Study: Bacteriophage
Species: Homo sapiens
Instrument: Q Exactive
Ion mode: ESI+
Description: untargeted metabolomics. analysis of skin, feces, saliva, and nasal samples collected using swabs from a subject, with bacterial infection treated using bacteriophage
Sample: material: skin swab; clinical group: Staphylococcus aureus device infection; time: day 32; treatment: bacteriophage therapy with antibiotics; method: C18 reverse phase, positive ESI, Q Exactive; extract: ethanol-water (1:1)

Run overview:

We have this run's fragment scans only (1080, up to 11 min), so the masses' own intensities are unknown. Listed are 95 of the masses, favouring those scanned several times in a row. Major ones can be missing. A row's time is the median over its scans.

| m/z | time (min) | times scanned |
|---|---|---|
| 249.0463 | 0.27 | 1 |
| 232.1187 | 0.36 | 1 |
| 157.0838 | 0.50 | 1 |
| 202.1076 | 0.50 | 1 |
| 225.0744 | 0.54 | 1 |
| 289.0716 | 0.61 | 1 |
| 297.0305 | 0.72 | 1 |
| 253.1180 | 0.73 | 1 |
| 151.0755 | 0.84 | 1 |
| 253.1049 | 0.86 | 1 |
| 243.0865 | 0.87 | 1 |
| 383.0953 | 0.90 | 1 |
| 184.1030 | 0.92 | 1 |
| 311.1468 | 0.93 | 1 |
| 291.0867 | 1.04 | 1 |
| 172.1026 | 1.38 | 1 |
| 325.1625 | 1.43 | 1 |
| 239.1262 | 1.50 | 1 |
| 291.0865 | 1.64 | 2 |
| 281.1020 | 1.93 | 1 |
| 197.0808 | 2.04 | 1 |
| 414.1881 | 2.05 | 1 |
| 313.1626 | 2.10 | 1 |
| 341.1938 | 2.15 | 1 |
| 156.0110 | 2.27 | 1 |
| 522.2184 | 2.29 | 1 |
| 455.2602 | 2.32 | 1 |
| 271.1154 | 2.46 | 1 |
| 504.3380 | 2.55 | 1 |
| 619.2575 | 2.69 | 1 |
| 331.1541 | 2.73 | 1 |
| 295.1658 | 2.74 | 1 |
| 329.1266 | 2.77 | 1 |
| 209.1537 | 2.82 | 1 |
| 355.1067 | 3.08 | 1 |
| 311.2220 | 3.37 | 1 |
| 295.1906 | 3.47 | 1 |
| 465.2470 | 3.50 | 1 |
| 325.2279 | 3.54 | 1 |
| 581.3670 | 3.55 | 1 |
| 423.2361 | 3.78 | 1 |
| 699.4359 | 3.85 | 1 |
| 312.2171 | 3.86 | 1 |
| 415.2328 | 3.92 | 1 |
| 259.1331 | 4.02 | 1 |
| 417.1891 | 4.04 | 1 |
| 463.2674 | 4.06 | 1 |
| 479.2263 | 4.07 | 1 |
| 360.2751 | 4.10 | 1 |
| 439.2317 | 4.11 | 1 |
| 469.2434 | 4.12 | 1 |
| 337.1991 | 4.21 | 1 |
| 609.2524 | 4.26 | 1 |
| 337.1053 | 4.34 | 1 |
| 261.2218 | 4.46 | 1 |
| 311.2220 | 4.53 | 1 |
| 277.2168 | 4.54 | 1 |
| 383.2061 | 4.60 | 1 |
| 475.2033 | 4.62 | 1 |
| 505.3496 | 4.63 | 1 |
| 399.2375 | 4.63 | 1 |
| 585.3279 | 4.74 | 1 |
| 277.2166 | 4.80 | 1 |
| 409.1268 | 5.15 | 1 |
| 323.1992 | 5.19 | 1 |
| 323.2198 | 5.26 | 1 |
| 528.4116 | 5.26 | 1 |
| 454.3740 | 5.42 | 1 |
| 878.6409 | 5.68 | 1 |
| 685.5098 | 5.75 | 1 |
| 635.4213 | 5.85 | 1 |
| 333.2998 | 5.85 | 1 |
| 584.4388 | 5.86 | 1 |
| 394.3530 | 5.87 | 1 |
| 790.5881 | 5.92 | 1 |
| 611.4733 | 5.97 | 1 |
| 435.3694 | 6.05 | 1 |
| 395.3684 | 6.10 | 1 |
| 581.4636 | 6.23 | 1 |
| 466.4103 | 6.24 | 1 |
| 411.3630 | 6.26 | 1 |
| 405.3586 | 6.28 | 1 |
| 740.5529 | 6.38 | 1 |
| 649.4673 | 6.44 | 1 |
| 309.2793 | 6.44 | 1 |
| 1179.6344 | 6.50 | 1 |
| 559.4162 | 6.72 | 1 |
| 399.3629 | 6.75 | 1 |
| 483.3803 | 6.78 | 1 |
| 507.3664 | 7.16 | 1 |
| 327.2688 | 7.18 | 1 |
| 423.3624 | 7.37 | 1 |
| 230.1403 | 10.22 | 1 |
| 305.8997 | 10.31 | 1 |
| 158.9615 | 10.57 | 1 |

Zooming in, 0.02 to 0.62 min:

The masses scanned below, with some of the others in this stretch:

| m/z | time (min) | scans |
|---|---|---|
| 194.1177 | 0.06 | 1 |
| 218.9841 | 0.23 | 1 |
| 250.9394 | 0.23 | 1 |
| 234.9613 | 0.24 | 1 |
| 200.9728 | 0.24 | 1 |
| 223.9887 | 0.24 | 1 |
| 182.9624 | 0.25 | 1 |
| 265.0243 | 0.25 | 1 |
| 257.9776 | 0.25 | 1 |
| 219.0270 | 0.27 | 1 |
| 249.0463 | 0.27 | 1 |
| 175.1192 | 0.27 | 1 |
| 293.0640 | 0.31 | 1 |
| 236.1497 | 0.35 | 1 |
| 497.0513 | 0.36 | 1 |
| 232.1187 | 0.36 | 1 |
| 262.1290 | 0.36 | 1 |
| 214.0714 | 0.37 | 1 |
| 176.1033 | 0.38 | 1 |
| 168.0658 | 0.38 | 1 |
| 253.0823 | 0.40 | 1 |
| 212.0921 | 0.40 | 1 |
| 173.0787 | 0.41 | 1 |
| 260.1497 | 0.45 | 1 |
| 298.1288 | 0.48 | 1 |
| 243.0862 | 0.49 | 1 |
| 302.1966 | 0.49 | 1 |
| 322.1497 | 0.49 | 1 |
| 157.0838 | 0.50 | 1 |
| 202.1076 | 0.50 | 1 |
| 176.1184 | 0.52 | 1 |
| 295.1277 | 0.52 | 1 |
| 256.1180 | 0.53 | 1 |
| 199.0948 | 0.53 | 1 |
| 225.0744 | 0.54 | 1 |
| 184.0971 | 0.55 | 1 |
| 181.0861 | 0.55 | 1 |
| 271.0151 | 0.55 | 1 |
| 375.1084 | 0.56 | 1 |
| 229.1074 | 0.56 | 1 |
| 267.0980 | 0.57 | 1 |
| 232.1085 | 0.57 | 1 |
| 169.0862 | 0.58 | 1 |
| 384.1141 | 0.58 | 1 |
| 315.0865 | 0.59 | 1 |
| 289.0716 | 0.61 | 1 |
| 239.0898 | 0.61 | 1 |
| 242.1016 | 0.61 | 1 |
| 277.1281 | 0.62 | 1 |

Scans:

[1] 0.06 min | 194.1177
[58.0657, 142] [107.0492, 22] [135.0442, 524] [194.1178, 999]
Likely formula C11H16NO2 ([M]+, ion C11H16NO2+).
Ranked candidates for C11H16NO2 [M]+:
  52% (4-carboxyphenyl)methyl-trimethylazanium, C[N+](C)(C)Cc1ccc(C(=O)O)cc1
  6% (3-carboxyphenyl)methyl-trimethylazanium, C[N+](C)(C)Cc1cccc(C(=O)O)c1
  42% not listed
Annotated peaks:
  58.0657 C3H8N+ (C8H8O2 lost)
  107.0492 C7H7O+ (C4H9NO lost)
  135.0442 C8H7O2+ (C3H9N lost)
  194.1178 C11H16NO2+ (precursor)

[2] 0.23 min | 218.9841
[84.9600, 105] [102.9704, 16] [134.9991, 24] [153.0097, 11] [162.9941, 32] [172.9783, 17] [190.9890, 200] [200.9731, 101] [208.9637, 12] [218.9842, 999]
Likely calcium adduct ion: CaC8H5NO4+.

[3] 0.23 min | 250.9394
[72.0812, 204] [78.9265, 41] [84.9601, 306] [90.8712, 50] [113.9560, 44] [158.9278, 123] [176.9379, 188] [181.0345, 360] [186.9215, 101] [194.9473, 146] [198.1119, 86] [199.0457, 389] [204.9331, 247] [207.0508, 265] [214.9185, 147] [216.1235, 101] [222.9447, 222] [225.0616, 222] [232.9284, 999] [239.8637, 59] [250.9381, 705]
Likely inorganic or metal-containing ion.

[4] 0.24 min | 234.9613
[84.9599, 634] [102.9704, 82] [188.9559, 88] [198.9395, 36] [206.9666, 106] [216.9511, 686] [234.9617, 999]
Likely inorganic or metal-containing ion.

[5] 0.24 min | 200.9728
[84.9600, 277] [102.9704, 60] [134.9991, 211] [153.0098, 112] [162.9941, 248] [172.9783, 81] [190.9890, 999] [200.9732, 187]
Likely calcium adduct ion: CaC8H3NO3+.

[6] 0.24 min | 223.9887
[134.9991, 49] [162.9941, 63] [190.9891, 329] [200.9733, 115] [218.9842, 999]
Likely metal adduct ion.

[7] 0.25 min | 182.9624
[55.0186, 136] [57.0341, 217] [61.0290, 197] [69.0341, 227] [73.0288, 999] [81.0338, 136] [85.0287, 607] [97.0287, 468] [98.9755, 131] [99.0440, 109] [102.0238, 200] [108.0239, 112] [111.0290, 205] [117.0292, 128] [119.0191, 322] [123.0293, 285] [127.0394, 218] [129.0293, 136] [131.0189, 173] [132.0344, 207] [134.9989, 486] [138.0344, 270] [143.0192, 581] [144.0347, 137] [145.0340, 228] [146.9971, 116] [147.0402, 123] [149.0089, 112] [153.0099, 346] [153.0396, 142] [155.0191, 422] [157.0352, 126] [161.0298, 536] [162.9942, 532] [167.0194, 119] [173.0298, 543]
Not annotated.

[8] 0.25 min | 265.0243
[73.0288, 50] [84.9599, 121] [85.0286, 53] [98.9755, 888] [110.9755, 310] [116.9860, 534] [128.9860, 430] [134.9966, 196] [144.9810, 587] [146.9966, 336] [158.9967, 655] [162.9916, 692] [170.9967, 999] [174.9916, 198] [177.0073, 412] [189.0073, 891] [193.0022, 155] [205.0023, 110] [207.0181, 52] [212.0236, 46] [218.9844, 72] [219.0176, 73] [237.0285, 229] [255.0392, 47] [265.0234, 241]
Likely calcium adduct ion: CaC7H13O8+.

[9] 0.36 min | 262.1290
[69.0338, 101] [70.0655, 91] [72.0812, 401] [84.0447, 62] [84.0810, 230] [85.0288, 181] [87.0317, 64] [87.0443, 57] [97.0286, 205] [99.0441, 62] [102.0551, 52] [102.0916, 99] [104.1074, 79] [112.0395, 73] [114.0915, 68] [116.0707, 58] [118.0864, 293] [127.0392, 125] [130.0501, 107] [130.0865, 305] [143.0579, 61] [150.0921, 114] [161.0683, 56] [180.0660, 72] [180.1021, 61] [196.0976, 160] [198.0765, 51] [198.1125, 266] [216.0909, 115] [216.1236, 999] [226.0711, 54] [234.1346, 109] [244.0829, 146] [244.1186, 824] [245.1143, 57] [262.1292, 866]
The ion is C11H20NO6+. Class: Carboxylic acids and derivatives.
Ranked candidates for C11H21NO7 [M+H-H2O]+:
  15% N-(1-Deoxy-1-fructosyl)valine, CC(C)C(NCC1(O)OC(CO)C(O)C1O)C(=O)O
  10% CC(C)C(NCC(=O)C(O)C(O)C(O)CO)C(=O)O
  4% N-(1-deoxy-fructopyranos-1-yl)-valine betaine, CC(C)C(NCC1(O)OCC(O)C(O)C1O)C(=O)O
  71% not listed
Annotated peaks:
  69.0338 C4H5O+ (C7H15NO5 lost)
  70.0655 C4H8N+ (C7H12O6 lost)
  72.0812 C4H10N+ (C7H10O6 lost)
  84.0447 C4H6NO+ (C7H14O5 lost)
  84.0810 C5H10N+ (C6H10O6 lost)
  85.0288 C4H5O2+ (C7H15NO4 lost)
  87.0443 C4H7O2+ (C7H13NO4 lost)
  97.0286 C5H5O2+ (C6H15NO4 lost)
  99.0441 C5H7O2+ (C6H13NO4 lost)
  102.0551 C4H8NO2+ (C7H12O4 lost)
  102.0916 C5H12NO+ (C6H8O5 lost)
  104.1074 C5H14NO+ (C6H6O5 lost)
  112.0395 C5H6NO2+ (C6H14O4 lost)
  114.0915 C6H12NO+ (C5H8O5 lost)
  116.0707 C5H10NO2+ (C6H10O4 lost)
  118.0864 C5H12NO2+ (C6H8O4 lost)
  127.0392 C6H7O3+ (C5H13NO3 lost)
  130.0501 C5H8NO3+ (C6H12O3 lost)
  130.0865 C6H12NO2+ (C5H8O4 lost)
  150.0921 C9H12NO+
  180.0660 C9H10NO3+
  180.1021 C10H14NO2+
  196.0976 C10H14NO3+
  198.0765 C9H12NO4+
  198.1125 C10H16NO3+ (CH2O2 + H2O lost)
  216.1236 C10H18NO4+ (CH2O2 lost)
  234.1346 C10H20NO5+ (CO lost)
  244.1186 C11H18NO5+ (H2O lost)
  262.1292 C11H20NO6+ (precursor)

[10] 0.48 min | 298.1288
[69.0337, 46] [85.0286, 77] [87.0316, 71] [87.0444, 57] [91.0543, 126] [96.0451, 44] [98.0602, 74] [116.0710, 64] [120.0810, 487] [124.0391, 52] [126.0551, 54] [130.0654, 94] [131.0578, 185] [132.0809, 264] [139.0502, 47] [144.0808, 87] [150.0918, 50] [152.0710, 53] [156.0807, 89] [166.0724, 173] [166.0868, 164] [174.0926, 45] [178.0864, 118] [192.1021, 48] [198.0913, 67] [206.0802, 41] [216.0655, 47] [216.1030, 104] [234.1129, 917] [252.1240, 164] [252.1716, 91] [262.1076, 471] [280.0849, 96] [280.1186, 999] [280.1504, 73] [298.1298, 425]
Likely formula C14H19NO6 ([M+H]+, ion C14H20NO6+). Class: Carboxylic acids and derivatives.
Ranked candidates for C14H19NO6 [M+H]+:
  24% O=C(O)C(Cc1ccccc1)NCC1(O)OCC(O)C1O
  19% O=C(O)C(Cc1ccccc1)NCC(=O)C(O)C(O)CO
  57% not listed
Annotated peaks:
  69.0337 C4H5O+
  85.0286 C4H5O2+
  87.0444 C4H7O2+
  91.0543 C7H7+
  96.0451 C5H6NO+
  98.0602 C5H8NO+
  116.0710 C5H10NO2+ (C9H10O4 lost)
  120.0810 C8H10N+ (C6H10O6 lost)
  124.0391 C6H6NO2+ (C8H14O4 lost)
  126.0551 C6H8NO2+ (C8H12O4 lost)
  130.0654 C9H8N+ (C5H12O6 lost)
  132.0809 C9H10N+ (C5H10O6 lost)
  144.0808 C10H10N+ (C4H10O6 lost)
  150.0918 C9H12NO+ (C5H8O5 lost)
  152.0710 C8H10NO2+ (C6H10O4 lost)
  156.0807 C11H10N+
  166.0868 C9H12NO2+ (C5H8O4 lost)
  174.0926 C11H12NO+ (C3H8O5 lost)
  178.0864 C10H12NO2+ (C4H8O4 lost)
  192.1021 C11H14NO2+ (C3H6O4 lost)
  198.0913 C13H12NO+
  216.0655 C12H10NO3+
  216.1030 C13H14NO2+
  234.1129 C13H16NO3+ (CH2O2 + H2O lost)
  252.1240 C13H18NO4+ (CH2O2 lost)
  262.1076 C14H16NO4+ (2 H2O lost)
  280.1186 C14H18NO5+ (H2O lost)
  298.1298 C14H20NO6+ (precursor)

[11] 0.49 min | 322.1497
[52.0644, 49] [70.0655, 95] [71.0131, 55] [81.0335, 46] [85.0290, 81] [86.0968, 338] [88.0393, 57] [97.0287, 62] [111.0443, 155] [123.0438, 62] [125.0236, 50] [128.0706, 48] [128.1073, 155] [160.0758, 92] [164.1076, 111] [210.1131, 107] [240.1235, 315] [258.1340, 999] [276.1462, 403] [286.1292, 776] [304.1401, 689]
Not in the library, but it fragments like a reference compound (CC(C)(C)C(N)C(=O)OCC(=O)C(O)C(O)C(O)CO) offset by +27.9949 = +CO. Formula C13H23NO8, [M+H]+. The formula is firmer than the structure.
Annotated peaks:
  85.0290 C4H5O2+
  86.0968 C5H12N+
  97.0287 C5H5O2+
  125.0236 C6H5O3+
  128.1073 C7H14NO+ (C6H10O7 lost)
  164.1076 C10H14NO+
  210.1131 C11H16NO3+
  240.1235 C12H18NO4+
  258.1340 C12H20NO5+ (CH2O2 + H2O lost)
  286.1292 C13H20NO6+ (2 H2O lost)
  304.1401 C13H22NO7+ (H2O lost)

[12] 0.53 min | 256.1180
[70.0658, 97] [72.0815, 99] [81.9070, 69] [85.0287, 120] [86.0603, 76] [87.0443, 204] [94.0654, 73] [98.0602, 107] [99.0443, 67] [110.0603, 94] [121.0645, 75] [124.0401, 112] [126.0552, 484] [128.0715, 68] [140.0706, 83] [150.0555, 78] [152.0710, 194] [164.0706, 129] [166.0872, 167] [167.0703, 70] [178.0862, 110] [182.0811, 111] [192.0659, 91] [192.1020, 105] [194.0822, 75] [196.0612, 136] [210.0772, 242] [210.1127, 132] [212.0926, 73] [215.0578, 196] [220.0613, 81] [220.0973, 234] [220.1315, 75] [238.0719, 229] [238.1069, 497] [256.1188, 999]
The ion is C12H18NO5+.
Annotated peaks:
  70.0658 C4H8N+ (C8H10O5 lost)
  72.0815 C4H10N+ (C8H8O5 lost)
  85.0287 C4H5O2+ (C8H13NO3 lost)
  86.0603 C4H8NO+ (C8H10O4 lost)
  87.0443 C4H7O2+ (C8H11NO3 lost)
  94.0654 C6H8N+ (C6H10O5 lost)
  98.0602 C5H8NO+ (C7H10O4 lost)
  99.0443 C5H7O2+ (C7H11NO3 lost)
  110.0603 C6H8NO+ (C6H10O4 lost)
  121.0645 C8H9O+ (C4H9NO4 lost)
  124.0401 C6H6NO2+ (C6H12O3 lost)
  126.0552 C6H8NO2+ (C6H10O3 lost)
  128.0715 C6H10NO2+ (C6H8O3 lost)
  140.0706 C7H10NO2+ (C5H8O3 lost)
  150.0555 C8H8NO2+ (C4H10O3 lost)
  152.0710 C8H10NO2+ (C4H8O3 lost)
  164.0706 C9H10NO2+ (C3H8O3 lost)
  166.0872 C9H12NO2+ (C3H6O3 lost)
  167.0703 C9H11O3+ (C3H7NO2 lost)
  178.0862 C10H12NO2+ (C2H6O3 lost)
  182.0811 C9H12NO3+ (C3H6O2 lost)
  192.0659 C10H10NO3+
  192.1020 C11H14NO2+ (CH2O2 + H2O lost)
  194.0822 C10H12NO3+ (C2H6O2 lost)
  196.0612 C9H10NO4+ (C3H8O lost)
  210.0772 C10H12NO4+ (C2H6O lost)
  210.1127 C11H16NO3+ (CH2O2 lost)
  212.0926 C10H14NO4+ (C2H4O lost)
  220.0973 C12H14NO3+ (2 H2O lost)
  238.1069 C12H16NO4+ (H2O lost)
  256.1188 C12H18NO5+ (precursor)

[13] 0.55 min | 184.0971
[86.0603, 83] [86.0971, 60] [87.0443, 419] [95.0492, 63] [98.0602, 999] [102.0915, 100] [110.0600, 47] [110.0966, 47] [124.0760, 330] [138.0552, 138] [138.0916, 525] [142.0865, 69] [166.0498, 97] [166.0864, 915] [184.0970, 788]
The ion is C9H14NO3+.
Annotated peaks:
  86.0603 C4H8NO+ (C5H6O2 lost)
  86.0971 C5H12N+ (C4H2O3 lost)
  87.0443 C4H7O2+ (C5H7NO lost)
  95.0492 C6H7O+ (C3H7NO2 lost)
  98.0602 C5H8NO+ (C4H6O2 lost)
  102.0915 C5H12NO+ (C4H2O2 lost)
  110.0600 C6H8NO+ (C3H6O2 lost)
  110.0966 C7H12N+ (C2H2O3 lost)
  124.0760 C7H10NO+ (C2H4O2 lost)
  138.0552 C7H8NO2+ (C2H6O lost)
  138.0916 C8H12NO+ (CH2O2 lost)
  142.0865 C7H12NO2+ (C2H2O lost)
  166.0864 C9H12NO2+ (H2O lost)
  184.0970 C9H14NO3+ (precursor)

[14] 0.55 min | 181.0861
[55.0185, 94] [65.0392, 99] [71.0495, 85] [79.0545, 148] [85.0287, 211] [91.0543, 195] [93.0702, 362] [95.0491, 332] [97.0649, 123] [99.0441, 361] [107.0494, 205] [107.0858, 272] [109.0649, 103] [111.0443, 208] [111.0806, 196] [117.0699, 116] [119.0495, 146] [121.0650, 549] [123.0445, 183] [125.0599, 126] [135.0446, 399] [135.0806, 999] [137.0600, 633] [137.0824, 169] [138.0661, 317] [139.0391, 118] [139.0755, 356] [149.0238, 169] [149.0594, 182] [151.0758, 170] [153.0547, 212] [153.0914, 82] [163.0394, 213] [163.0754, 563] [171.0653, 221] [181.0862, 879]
The ion is C10H13O3+.
Annotated peaks:
  55.0185 C3H3O+ (C7H10O2 lost)
  65.0392 C5H5+ (C5H8O3 lost)
  71.0495 C4H7O+ (C6H6O2 lost)
  79.0545 C6H7+ (C4H6O3 lost)
  85.0287 C4H5O2+ (C6H8O lost)
  91.0543 C7H7+ (C3H6O3 lost)
  93.0702 C7H9+ (C3H4O3 lost)
  95.0491 C6H7O+ (C4H6O2 lost)
  97.0649 C6H9O+ (C4H4O2 lost)
  99.0441 C5H7O2+ (C5H6O lost)
  107.0494 C7H7O+ (C3H6O2 lost)
  107.0858 C8H11+ (C2H2O3 lost)
  109.0649 C7H9O+ (C3H4O2 lost)
  111.0443 C6H7O2+ (C4H6O lost)
  111.0806 C7H11O+ (C3H2O2 lost)
  117.0699 C9H9+ (CH2O2 + H2O lost)
  119.0495 C8H7O+ (C2H6O2 lost)
  121.0650 C8H9O+ (C2H4O2 lost)
  123.0445 C7H7O2+ (C3H6O lost)
  125.0599 C7H9O2+ (C3H4O lost)
  135.0446 C8H7O2+ (C2H6O lost)
  135.0806 C9H11O+ (CH2O2 lost)
  137.0600 C8H9O2+ (C2H4O lost)
  139.0391 C7H7O3+ (C3H6 lost)
  139.0755 C8H11O2+ (C2H2O lost)
  149.0594 C9H9O2+ (CH4O lost)
  151.0758 C9H11O2+ (CH2O lost)
  153.0547 C8H9O3+ (C2H4 lost)
  153.0914 C9H13O2+ (CO lost)
  163.0754 C10H11O2+ (H2O lost)
  181.0862 C10H13O3+ (precursor)

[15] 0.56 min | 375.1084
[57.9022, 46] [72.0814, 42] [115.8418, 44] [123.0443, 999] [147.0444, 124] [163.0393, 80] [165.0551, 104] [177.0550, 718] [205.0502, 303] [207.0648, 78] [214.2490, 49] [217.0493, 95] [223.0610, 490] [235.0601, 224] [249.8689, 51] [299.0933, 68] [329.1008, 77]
The ion is C19H19O8+.
Annotated peaks:
  123.0443 C7H7O2+
  147.0444 C9H7O2+
  163.0393 C9H7O3+
  165.0551 C9H9O3+
  177.0550 C10H9O3+ (C9H10O5 lost)
  205.0502 C11H9O4+ (C8H10O4 lost)
  207.0648 C11H11O4+ (C8H8O4 lost)
  217.0493 C12H9O4+ (C7H10O4 lost)
  223.0610 C11H11O5+ (C8H8O3 lost)
  235.0601 C12H11O5+ (C7H8O3 lost)

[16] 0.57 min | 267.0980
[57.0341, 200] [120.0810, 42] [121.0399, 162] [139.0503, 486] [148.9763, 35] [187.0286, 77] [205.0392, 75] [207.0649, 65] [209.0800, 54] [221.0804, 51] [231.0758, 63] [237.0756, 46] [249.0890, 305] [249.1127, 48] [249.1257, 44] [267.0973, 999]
The ion is C12H15N2O5+.
Annotated peaks:
  57.0341 C3H5O+
  120.0810 C8H10N+ (C4H5NO5 lost)
  121.0399 C6H5N2O+ (C6H10O4 lost)
  139.0503 C6H7N2O2+ (C6H8O3 lost)
  207.0649 C11H11O4+ (CH4N2O lost)
  231.0758 C12H11N2O3+ (2 H2O lost)
  267.0973 C12H15N2O5+ (precursor)

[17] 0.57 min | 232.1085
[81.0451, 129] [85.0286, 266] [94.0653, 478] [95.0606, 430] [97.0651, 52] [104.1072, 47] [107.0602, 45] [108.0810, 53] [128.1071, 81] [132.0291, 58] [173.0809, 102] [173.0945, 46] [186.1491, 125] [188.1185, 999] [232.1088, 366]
The ion is C12H14N3O2+.
Annotated peaks:
  81.0451 C4H5N2+ (C8H9NO2 lost)
  85.0286 C4H5O2+ (C8H9N3 lost)
  94.0653 C6H8N+ (C6H6N2O2 lost)
  95.0606 C5H7N2+ (C7H7NO2 lost)
  107.0602 C6H7N2+ (C6H7NO2 lost)
  108.0810 C7H10N+ (C5H4N2O2 lost)
  188.1185 C11H14N3+ (CO2 lost)
  232.1088 C12H14N3O2+ (precursor)

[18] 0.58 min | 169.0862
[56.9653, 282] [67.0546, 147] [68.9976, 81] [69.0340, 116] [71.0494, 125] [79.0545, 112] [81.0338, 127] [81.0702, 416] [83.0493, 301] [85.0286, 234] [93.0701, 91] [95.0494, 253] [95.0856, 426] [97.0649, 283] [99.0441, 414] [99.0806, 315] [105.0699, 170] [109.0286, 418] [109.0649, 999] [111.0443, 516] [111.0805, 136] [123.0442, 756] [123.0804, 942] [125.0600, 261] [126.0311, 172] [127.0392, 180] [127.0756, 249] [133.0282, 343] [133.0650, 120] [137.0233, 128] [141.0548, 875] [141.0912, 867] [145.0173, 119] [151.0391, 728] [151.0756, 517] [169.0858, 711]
The ion is C9H13O3+.
Annotated peaks:
  67.0546 C5H7+ (C4H6O3 lost)
  68.9976 C3HO2+ (C6H12O lost)
  69.0340 C4H5O+ (C5H8O2 lost)
  71.0494 C4H7O+ (C5H6O2 lost)
  79.0545 C6H7+ (C3H6O3 lost)
  81.0338 C5H5O+ (C4H8O2 lost)
  81.0702 C6H9+ (C3H4O3 lost)
  83.0493 C5H7O+ (C4H6O2 lost)
  85.0286 C4H5O2+ (C5H8O lost)
  93.0701 C7H9+ (C2H4O3 lost)
  95.0494 C6H7O+ (C3H6O2 lost)
  95.0856 C7H11+ (C2H2O3 lost)
  97.0649 C6H9O+ (C3H4O2 lost)
  99.0441 C5H7O2+ (C4H6O lost)
  99.0806 C6H11O+ (C3H2O2 lost)
  105.0699 C8H9+ (CH2O2 + H2O lost)
  109.0286 C6H5O2+ (C3H8O lost)
  109.0649 C7H9O+ (C2H4O2 lost)
  111.0443 C6H7O2+ (C3H6O lost)
  111.0805 C7H11O+ (C2H2O2 lost)
  123.0442 C7H7O2+ (C2H6O lost)
  123.0804 C8H11O+ (CH2O2 lost)
  125.0600 C7H9O2+ (C2H4O lost)
  126.0311 C6H6O3+•
  127.0392 C6H7O3+ (C3H6 lost)
  127.0756 C7H11O2+ (C2H2O lost)
  133.0650 C9H9O+ (2 H2O lost)
  141.0548 C7H9O3+ (C2H4 lost)
  141.0912 C8H13O2+ (CO lost)
  151.0756 C9H11O2+ (H2O lost)
  169.0858 C9H13O3+ (precursor)

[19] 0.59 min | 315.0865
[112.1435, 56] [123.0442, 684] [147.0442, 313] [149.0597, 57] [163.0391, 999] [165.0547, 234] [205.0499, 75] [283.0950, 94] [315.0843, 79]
The ion is C17H15O6+.
Annotated peaks:
  123.0442 C7H7O2+ (C10H8O4 lost)
  147.0442 C9H7O2+ (C8H8O4 lost)
  149.0597 C9H9O2+ (C8H6O4 lost)
  163.0391 C9H7O3+ (C8H8O3 lost)
  165.0547 C9H9O3+ (C8H6O3 lost)
  205.0499 C11H9O4+ (C6H6O2 lost)
  315.0843 C17H15O6+ (precursor)

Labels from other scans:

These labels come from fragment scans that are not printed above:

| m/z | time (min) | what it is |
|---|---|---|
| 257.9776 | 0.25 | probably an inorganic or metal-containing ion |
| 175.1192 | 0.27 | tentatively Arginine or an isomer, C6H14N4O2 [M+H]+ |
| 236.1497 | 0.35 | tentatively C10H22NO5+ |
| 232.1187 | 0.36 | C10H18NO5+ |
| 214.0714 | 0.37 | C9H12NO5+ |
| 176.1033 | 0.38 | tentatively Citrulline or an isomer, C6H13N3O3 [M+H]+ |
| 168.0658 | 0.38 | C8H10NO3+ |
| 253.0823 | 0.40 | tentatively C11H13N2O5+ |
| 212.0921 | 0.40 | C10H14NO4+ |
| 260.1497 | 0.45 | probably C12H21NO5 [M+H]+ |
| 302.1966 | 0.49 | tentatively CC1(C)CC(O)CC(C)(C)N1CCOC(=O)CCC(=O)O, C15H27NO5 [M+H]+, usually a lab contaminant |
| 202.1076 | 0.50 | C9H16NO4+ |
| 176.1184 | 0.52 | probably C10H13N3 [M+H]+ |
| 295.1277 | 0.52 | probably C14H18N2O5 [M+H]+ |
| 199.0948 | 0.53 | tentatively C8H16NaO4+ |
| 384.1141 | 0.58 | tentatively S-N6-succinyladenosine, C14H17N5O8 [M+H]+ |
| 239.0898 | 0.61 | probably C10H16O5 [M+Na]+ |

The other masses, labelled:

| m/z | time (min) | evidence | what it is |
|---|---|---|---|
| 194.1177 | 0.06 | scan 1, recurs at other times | probably C11H16NO2 [M]+ (perhaps background, or a peak's tail) |
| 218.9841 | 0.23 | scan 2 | probably a calcium adduct ion |
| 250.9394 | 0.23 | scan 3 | probably an inorganic or metal-containing ion |
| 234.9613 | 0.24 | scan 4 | probably an inorganic or metal-containing ion |
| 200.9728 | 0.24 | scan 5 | probably a calcium adduct ion |
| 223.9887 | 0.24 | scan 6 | probably a metal adduct ion |
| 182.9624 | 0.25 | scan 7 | not assigned |
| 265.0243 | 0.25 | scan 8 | probably a calcium adduct ion |
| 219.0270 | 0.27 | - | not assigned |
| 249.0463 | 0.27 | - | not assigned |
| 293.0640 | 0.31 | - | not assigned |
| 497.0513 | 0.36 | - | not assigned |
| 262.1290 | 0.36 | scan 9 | C11H20NO6+ |
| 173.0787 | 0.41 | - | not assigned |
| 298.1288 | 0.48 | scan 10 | probably C14H19NO6 [M+H]+ |
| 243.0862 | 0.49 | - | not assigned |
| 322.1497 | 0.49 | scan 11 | probably C13H23NO8 [M+H]+ |
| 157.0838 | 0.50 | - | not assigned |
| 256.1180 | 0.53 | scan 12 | C12H18NO5+ |
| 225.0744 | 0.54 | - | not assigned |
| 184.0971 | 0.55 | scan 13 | C9H14NO3+ |
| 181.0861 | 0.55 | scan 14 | C10H13O3+ |
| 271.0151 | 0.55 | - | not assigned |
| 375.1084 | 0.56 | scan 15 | C19H19O8+ |
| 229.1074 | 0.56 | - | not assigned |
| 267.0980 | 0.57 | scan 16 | C12H15N2O5+ |
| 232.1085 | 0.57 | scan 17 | C12H14N3O2+ |
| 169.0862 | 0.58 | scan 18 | C9H13O3+ |
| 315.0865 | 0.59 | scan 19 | C17H15O6+ |
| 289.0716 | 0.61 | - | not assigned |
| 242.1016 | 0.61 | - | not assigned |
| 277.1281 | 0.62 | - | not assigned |